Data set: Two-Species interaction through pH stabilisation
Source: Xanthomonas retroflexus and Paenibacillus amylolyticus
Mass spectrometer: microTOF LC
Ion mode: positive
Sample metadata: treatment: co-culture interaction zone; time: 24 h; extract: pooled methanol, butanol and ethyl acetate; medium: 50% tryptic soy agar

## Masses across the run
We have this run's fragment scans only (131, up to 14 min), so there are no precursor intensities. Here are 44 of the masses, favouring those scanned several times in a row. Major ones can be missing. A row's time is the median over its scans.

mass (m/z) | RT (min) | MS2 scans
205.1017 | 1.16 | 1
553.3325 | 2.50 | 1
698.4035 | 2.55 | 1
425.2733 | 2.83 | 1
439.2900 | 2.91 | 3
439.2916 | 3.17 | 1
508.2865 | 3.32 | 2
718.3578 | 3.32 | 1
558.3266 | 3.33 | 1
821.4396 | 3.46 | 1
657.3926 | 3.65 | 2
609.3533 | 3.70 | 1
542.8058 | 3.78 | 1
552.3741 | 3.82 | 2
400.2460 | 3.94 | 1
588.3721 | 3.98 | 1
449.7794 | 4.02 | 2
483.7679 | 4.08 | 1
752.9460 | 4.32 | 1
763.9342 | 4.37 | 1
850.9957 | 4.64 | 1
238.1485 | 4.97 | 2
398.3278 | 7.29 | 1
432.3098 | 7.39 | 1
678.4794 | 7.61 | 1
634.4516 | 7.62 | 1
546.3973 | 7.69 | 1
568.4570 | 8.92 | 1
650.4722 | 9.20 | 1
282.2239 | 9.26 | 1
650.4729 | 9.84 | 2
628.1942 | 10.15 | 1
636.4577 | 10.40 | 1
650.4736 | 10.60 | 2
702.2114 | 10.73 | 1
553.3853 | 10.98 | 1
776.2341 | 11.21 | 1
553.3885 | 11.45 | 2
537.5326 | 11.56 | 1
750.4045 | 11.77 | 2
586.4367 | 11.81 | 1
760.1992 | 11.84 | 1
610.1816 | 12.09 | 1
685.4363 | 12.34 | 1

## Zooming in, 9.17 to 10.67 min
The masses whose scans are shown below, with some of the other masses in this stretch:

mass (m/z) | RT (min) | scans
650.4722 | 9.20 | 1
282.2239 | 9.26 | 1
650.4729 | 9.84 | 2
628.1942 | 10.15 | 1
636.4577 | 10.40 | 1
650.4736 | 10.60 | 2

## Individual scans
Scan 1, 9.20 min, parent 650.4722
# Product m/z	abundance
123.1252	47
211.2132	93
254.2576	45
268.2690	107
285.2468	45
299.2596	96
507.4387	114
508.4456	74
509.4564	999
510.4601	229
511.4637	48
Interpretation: Composition C34H69NO8P+; not identified further.
Annotated peaks: 299.2596: C18H35O3+; 509.4564: C32H61O4+ (loss of C2H8NO4P)

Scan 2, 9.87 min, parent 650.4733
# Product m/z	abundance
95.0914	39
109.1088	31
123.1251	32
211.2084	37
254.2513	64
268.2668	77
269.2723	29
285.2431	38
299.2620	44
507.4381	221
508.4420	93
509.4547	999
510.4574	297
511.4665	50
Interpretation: Composition C34H69NO8P+; not identified further.
Annotated peaks: 254.2513: C16H32NO+; 268.2668: C17H34NO+

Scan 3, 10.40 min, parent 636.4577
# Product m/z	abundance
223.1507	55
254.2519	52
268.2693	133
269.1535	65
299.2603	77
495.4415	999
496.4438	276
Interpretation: Composition C33H67NO8P+; not identified further.
Annotated peaks: 223.1507: C17H19+; 254.2519: C16H32NO+; 299.2603: C18H35O3+; 495.4415: C31H59O4+ (loss of C2H8NO4P)

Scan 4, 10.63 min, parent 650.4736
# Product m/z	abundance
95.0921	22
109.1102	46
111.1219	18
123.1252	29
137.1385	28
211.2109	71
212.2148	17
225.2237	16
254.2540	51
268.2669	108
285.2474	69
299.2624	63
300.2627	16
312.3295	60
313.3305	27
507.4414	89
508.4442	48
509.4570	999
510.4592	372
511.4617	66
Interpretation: Ion C34H69NO8P+, likely [M+H]+ of C34H68NO8P; structure open.
Annotated peaks: 268.2669: C17H34NO+; 312.3295: C20H42NO+; 509.4570: C32H61O4+ (loss of C2H8NO4P)

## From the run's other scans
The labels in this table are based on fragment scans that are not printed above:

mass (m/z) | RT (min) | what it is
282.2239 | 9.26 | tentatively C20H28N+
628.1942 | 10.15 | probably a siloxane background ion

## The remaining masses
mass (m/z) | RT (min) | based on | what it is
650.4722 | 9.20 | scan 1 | C34H69NO8P+
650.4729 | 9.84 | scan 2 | C34H69NO8P+
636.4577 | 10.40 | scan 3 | C33H67NO8P+
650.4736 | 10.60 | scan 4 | probably C34H68NO8P [M+H]+